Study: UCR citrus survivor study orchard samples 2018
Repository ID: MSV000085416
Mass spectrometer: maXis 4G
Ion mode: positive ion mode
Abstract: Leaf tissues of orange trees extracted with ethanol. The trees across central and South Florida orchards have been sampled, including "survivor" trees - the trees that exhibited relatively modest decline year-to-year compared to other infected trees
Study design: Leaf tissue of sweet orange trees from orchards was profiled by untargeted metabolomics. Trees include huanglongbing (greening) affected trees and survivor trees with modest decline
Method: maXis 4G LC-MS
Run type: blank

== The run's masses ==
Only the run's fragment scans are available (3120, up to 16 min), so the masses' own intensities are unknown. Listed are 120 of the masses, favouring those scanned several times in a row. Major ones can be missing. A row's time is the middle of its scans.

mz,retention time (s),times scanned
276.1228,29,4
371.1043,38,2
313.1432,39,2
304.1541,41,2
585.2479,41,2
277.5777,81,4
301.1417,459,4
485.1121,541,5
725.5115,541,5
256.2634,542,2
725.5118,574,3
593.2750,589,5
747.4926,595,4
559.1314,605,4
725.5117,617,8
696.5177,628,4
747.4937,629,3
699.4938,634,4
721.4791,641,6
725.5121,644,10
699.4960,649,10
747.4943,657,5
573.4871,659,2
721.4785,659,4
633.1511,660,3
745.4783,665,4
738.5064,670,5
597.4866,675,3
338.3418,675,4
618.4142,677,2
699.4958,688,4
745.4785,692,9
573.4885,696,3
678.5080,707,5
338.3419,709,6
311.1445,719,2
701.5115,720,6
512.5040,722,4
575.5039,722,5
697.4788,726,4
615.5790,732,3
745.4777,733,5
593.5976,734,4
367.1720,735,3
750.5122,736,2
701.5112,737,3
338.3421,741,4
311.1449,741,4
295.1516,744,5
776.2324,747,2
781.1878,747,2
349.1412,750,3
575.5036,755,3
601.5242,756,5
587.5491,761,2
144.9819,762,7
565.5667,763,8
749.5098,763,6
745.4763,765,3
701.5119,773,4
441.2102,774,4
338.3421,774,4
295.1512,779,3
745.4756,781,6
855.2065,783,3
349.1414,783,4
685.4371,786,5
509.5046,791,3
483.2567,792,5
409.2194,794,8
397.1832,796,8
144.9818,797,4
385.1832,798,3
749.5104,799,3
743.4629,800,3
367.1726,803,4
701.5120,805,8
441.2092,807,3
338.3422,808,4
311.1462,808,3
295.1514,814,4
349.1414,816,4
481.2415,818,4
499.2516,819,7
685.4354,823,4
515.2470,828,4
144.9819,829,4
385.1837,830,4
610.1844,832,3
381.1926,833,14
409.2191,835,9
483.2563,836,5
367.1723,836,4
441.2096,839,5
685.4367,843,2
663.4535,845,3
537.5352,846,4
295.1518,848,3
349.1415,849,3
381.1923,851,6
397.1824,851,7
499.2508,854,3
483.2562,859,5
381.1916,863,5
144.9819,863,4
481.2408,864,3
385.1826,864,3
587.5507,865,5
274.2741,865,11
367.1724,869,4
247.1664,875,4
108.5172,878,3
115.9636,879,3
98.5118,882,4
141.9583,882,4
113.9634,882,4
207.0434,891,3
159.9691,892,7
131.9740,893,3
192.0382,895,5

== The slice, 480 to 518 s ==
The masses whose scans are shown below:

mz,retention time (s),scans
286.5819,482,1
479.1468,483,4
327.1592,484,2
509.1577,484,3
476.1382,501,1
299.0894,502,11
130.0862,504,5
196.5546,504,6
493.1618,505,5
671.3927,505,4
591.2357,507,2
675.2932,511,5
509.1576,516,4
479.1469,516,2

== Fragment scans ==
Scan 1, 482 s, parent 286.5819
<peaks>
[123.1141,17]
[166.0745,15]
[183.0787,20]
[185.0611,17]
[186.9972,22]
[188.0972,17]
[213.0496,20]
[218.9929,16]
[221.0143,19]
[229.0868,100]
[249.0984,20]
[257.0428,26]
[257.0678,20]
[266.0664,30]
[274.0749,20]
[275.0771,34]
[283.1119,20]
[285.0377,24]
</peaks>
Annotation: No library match. No formula scored well.

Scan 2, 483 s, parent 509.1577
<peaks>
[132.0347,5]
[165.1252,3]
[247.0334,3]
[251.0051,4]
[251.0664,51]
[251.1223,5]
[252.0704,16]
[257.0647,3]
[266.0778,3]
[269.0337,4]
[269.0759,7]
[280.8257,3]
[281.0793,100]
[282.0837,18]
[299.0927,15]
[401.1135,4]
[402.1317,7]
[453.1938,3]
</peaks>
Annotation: C29H26NaO7+; most likely C29H26O7 as [M+Na]+. No structure assigned. This scan alone may not settle the call.
Peaks: 251.0664 C14H12NaO3+; 299.0927 C17H15O5+; 401.1135 C26H18NaO3+

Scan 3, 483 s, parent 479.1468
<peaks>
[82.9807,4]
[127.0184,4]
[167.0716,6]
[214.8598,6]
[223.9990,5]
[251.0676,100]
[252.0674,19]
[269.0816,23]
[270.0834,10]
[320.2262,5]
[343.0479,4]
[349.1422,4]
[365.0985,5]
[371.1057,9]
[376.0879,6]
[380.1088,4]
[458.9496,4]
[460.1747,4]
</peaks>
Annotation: Ion formula probably C28H24NaO6+. This scan alone may not settle the call.
Peaks: 251.0676 C14H12NaO3+; 269.0816 C16H13O4+; 365.0985 C19H18NaO6+

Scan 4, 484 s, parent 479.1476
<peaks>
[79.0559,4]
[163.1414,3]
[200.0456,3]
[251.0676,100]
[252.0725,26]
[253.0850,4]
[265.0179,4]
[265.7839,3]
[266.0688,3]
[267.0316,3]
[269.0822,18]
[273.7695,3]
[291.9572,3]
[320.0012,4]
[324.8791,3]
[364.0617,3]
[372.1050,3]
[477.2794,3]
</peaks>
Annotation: Ion formula probably C28H24NaO6+. This scan alone may not settle the call.
Peaks: 251.0676 C14H12NaO3+

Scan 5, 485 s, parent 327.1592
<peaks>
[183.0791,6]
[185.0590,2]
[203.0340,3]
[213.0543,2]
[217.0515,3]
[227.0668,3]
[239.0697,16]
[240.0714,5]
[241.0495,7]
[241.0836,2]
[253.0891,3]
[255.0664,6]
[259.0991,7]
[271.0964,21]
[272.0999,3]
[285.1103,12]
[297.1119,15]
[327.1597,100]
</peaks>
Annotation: C20H23O4+; most likely C20H22O4 as [M+H]+. No structure assigned. This scan alone may not settle the call.
Peaks: 185.0590 C12H9O2+; 203.0340 C11H7O4+; 213.0543 C13H9O3+; 239.0697 C15H11O3+ (C5H12O lost); 241.0495 C14H9O4+ (C6H14 lost); 271.0964 C16H15O4+ (C4H8 lost); 297.1119 C18H17O4+ (C2H6 lost); 327.1597 C20H23O4+ precursor
Possible structures for C20H22O4 [M+H]+ (probability): Dentatin, C=CC(C)(C)c1c2c(c(OC)c3ccc(=O)oc13)C=CC(C)(C)O2 30%; Dehydrodieugenol, C=CCc1cc(OC)c(O)c(-c2cc(CC=C)cc(OC)c2O)c1 12%; C=CCc1cc(O)c(O)c(-c2cc(CC=C)cc(OC)c2OC)c1 5%; other 53%

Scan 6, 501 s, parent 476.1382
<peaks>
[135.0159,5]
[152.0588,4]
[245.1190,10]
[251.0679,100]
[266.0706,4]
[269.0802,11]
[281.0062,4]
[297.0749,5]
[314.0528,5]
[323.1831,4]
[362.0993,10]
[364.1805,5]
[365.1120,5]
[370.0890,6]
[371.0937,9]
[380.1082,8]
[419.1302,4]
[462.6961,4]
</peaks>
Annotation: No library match. No formula scored well.

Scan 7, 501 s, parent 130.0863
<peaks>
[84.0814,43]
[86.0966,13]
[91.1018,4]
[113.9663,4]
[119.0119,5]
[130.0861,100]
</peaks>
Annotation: C6H12NO2+; most likely C6H11NO2 as [M+H]+. No structure assigned.
Peaks: 84.0814 C5H10N+ (CH2O2 lost); 86.0966 C5H12N+ (CO2 lost); 130.0861 C6H12NO2+ precursor
Possible structures for C6H11NO2 [M+H]+ (probability): Pipecolic acid, O=C(O)C1CCCCN1 14%; cycloleucine, NC1(C(=O)O)CCCC1 3%; other 83%

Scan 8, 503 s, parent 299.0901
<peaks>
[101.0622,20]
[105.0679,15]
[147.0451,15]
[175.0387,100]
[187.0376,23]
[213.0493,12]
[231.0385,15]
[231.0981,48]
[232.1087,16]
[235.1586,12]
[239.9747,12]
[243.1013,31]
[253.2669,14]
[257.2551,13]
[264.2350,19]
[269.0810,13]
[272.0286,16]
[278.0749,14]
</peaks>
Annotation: Ion formula probably C15H16NaO5+. This scan alone may not settle the call.

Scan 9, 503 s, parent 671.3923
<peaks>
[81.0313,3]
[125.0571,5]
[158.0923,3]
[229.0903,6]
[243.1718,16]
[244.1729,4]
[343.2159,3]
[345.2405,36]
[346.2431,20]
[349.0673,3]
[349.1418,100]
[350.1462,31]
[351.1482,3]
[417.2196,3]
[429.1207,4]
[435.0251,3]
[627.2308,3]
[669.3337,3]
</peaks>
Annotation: [M+H]+ of C38H50N6O5; a weak lead is COc1ccc(C23CCC(CN(C(=O)C4CCC(OC(=O)N5CC(O)C5)CC4)c4nccc(-c5cnn(C(C)C)c5)n4)(CC2)CC3)cc1C or something close to it. This scan alone may not settle the call.
Peaks: 243.1718 C15H21N3+•; 346.2431 C15H32N5O4+; 429.1207 C23H17N4O5+

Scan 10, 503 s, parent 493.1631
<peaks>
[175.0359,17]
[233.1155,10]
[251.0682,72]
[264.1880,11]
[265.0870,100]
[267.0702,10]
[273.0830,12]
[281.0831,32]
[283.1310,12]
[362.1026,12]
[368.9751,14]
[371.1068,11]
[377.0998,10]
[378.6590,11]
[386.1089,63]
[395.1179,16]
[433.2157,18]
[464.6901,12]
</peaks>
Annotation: Ion formula probably C29H26NaO6+. This scan alone may not settle the call.

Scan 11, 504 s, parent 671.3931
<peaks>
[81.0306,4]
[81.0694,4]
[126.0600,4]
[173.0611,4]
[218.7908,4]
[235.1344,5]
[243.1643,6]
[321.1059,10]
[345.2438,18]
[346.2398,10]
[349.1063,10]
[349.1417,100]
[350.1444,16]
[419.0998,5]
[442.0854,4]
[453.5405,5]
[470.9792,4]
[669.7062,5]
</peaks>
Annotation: [M+H]+ of C38H50N6O5; a weak lead is COc1ccc(C23CCC(CN(C(=O)C4CCC(OC(=O)N5CC(O)C5)CC4)c4nccc(-c5cnn(C(C)C)c5)n4)(CC2)CC3)cc1C or something close to it. This scan alone may not settle the call.
Peaks: 321.1059 C13H15N5O5+•; 345.2438 C22H33O3+

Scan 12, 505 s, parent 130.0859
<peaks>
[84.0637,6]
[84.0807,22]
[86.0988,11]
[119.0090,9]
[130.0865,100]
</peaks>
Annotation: C6H12NO2+; most likely C6H11NO2 as [M+H]+. No structure assigned.

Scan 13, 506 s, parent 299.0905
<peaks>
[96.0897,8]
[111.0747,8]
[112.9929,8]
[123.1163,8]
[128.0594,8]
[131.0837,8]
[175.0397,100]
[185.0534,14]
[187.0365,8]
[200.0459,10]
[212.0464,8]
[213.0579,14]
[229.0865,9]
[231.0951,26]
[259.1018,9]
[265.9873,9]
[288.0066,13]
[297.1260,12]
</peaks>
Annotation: Ion formula probably C15H16NaO5+. This scan alone may not settle the call.
Peaks: 175.0397 C10H7O3+; 187.0365 C9H8NaO3+; 200.0459 C12H8O3+•; 229.0865 C14H13O3+ (CH3NaO2 lost)

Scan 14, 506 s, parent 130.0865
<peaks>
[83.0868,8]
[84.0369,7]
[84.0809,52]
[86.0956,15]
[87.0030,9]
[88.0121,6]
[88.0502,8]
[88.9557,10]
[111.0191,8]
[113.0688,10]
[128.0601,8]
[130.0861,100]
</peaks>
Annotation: C6H12NO2+; most likely C6H11NO2 as [M+H]+. No structure assigned.

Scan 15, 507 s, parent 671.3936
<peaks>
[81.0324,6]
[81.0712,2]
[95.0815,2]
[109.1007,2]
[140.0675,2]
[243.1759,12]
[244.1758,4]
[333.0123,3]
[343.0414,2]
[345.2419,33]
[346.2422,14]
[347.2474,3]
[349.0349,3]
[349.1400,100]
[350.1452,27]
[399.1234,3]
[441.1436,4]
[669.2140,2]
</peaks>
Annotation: [M+H]+ of C38H50N6O5; a weak lead is COc1ccc(C23CCC(CN(C(=O)C4CCC(OC(=O)N5CC(O)C5)CC4)c4nccc(-c5cnn(C(C)C)c5)n4)(CC2)CC3)cc1C or something close to it. This scan alone may not settle the call.
Peaks: 345.2419 C22H33O3+; 349.1400 C18H17N6O2+; 441.1436 C26H21N2O5+

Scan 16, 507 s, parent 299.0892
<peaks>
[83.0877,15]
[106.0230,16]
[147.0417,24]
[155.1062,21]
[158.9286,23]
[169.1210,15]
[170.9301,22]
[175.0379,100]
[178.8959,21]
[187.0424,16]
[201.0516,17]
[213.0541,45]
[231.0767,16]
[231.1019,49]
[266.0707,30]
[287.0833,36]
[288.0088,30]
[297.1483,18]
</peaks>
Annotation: Ion formula probably C15H16NaO5+. Some main peaks are unassigned, so the spectrum may be mixed.

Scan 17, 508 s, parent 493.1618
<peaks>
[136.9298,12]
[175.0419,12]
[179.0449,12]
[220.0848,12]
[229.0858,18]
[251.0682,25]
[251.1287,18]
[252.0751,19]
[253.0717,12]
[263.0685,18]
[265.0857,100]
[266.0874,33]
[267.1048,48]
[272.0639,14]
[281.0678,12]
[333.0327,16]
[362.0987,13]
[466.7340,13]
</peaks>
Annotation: Ion formula probably C29H26NaO6+. This scan alone may not settle the call.

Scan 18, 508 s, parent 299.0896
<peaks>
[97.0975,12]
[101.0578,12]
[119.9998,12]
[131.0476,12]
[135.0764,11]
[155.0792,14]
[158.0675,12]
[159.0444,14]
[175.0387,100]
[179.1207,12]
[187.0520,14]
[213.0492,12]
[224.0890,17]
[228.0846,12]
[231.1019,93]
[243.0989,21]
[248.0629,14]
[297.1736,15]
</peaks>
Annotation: Ion formula probably C15H16NaO5+.
Peaks: 131.0476 C7H8NaO+; 159.0444 C10H7O2+; 175.0387 C10H7O3+; 231.1019 C14H15O3+ (CHNaO2 lost); 243.0989 C13H16NaO3+ (C2O2 lost)

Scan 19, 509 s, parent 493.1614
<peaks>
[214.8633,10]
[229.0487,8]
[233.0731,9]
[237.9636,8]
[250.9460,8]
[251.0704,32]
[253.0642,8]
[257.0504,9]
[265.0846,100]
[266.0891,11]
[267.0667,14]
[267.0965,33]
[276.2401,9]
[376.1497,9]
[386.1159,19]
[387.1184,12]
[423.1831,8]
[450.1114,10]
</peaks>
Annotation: C29H26NaO6+; most likely C29H26O6 as [M+Na]+. No structure assigned. This scan alone may not settle the call.
Peaks: 229.0487 C13H9O4+; 251.0704 C16H11O3+; 386.1159 C24H18O5+•; 387.1184 C22H20NaO5+

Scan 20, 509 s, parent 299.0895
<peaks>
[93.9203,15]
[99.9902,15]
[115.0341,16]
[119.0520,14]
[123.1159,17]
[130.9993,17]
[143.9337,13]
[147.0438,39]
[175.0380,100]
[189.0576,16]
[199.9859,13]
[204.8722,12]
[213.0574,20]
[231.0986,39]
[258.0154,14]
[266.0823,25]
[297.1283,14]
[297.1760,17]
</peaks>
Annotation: Ion formula probably C15H16NaO5+.

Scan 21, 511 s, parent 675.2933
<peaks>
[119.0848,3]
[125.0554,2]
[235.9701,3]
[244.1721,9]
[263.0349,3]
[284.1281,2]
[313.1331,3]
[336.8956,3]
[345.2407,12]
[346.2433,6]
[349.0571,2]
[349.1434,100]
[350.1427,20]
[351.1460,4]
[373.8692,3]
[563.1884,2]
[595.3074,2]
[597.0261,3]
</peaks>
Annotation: Ion formula probably C40H44NaO8+.
Peaks: 349.1434 C22H21O4+

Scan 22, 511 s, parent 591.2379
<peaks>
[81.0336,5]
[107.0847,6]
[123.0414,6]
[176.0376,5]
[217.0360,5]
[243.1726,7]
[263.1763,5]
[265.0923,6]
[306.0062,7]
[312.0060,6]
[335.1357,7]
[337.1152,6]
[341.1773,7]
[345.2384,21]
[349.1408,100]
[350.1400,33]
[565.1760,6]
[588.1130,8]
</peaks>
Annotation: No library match. No formula scored well. Low-mass fragments fit 107.0847 C8H11+, 81.0336 C5H5O+.

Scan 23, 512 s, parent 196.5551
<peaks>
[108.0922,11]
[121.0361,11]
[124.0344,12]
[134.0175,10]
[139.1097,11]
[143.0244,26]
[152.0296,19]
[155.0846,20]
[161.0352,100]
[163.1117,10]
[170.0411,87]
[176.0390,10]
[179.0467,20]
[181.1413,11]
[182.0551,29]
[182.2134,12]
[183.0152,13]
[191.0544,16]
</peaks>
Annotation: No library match. No formula scored well.

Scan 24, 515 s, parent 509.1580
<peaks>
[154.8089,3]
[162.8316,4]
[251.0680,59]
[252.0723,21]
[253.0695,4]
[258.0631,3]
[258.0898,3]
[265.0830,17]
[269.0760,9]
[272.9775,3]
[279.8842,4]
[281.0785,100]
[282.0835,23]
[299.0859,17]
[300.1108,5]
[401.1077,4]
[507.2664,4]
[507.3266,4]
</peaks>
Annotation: C29H26NaO7+; most likely C29H26O7 as [M+Na]+. No structure assigned. This scan alone may not settle the call.
Peaks: 251.0680 C14H12NaO3+; 265.0830 C15H14NaO3+; 281.0785 C15H14NaO4+

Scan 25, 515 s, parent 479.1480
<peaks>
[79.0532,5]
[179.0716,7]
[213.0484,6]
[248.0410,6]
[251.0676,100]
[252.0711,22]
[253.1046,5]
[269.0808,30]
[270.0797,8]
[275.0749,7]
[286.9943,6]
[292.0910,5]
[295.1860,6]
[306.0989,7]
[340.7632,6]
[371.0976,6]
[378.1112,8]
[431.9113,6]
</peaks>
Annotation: Ion formula probably C28H24NaO6+. This scan alone may not settle the call.
Peaks: 79.0532 C6H7+; 251.0676 C14H12NaO3+; 269.0808 C16H13O4+

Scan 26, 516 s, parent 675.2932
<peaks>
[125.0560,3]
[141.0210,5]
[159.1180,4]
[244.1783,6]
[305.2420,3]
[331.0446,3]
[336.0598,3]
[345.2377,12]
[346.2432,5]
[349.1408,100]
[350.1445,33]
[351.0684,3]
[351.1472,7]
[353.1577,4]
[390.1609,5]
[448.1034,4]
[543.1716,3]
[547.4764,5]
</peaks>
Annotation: Ion formula probably C40H44NaO8+.
Peaks: 349.1408 C20H22NaO4+

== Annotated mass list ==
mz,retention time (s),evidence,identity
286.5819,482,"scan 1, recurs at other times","unlabelled (perhaps background, or a peak's tail)"
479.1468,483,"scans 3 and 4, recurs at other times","tentatively C28H24NaO6+ (perhaps background, or a peak's tail)"
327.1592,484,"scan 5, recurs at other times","probably C20H22O4 [M+H]+ (perhaps background, or a peak's tail)"
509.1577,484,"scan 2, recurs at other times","probably C29H26O7 [M+Na]+ (perhaps background, or a peak's tail)"
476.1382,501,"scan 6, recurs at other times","unlabelled (perhaps background, or a peak's tail)"
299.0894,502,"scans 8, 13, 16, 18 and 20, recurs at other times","tentatively C15H16NaO5+ (perhaps background, or a peak's tail)"
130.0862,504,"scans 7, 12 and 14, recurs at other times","probably C6H11NO2 [M+H]+ (perhaps background, or a peak's tail)"
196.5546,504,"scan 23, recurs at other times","unlabelled (perhaps background, or a peak's tail)"
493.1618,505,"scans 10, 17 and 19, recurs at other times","probably C29H26O6 [M+Na]+ (perhaps background, or a peak's tail)"
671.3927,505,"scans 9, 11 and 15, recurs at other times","tentatively COc1ccc(C23CCC(CN(C(=O)C4CCC(OC(=O)N5CC(O)C5)CC4)c4nccc(-c5cnn(C(C)C)c5)n4)(CC2)CC3)cc1C or an isomer, C38H50N6O5 [M+H]+ (perhaps background, or a peak's tail)"
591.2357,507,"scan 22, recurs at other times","unlabelled (perhaps background, or a peak's tail)"
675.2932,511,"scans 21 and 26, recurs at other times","tentatively C40H44NaO8+ (perhaps background, or a peak's tail)"
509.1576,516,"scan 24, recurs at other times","probably C29H26O7 [M+Na]+ (perhaps background, or a peak's tail)"
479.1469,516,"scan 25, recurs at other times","tentatively C28H24NaO6+ (perhaps background, or a peak's tail)"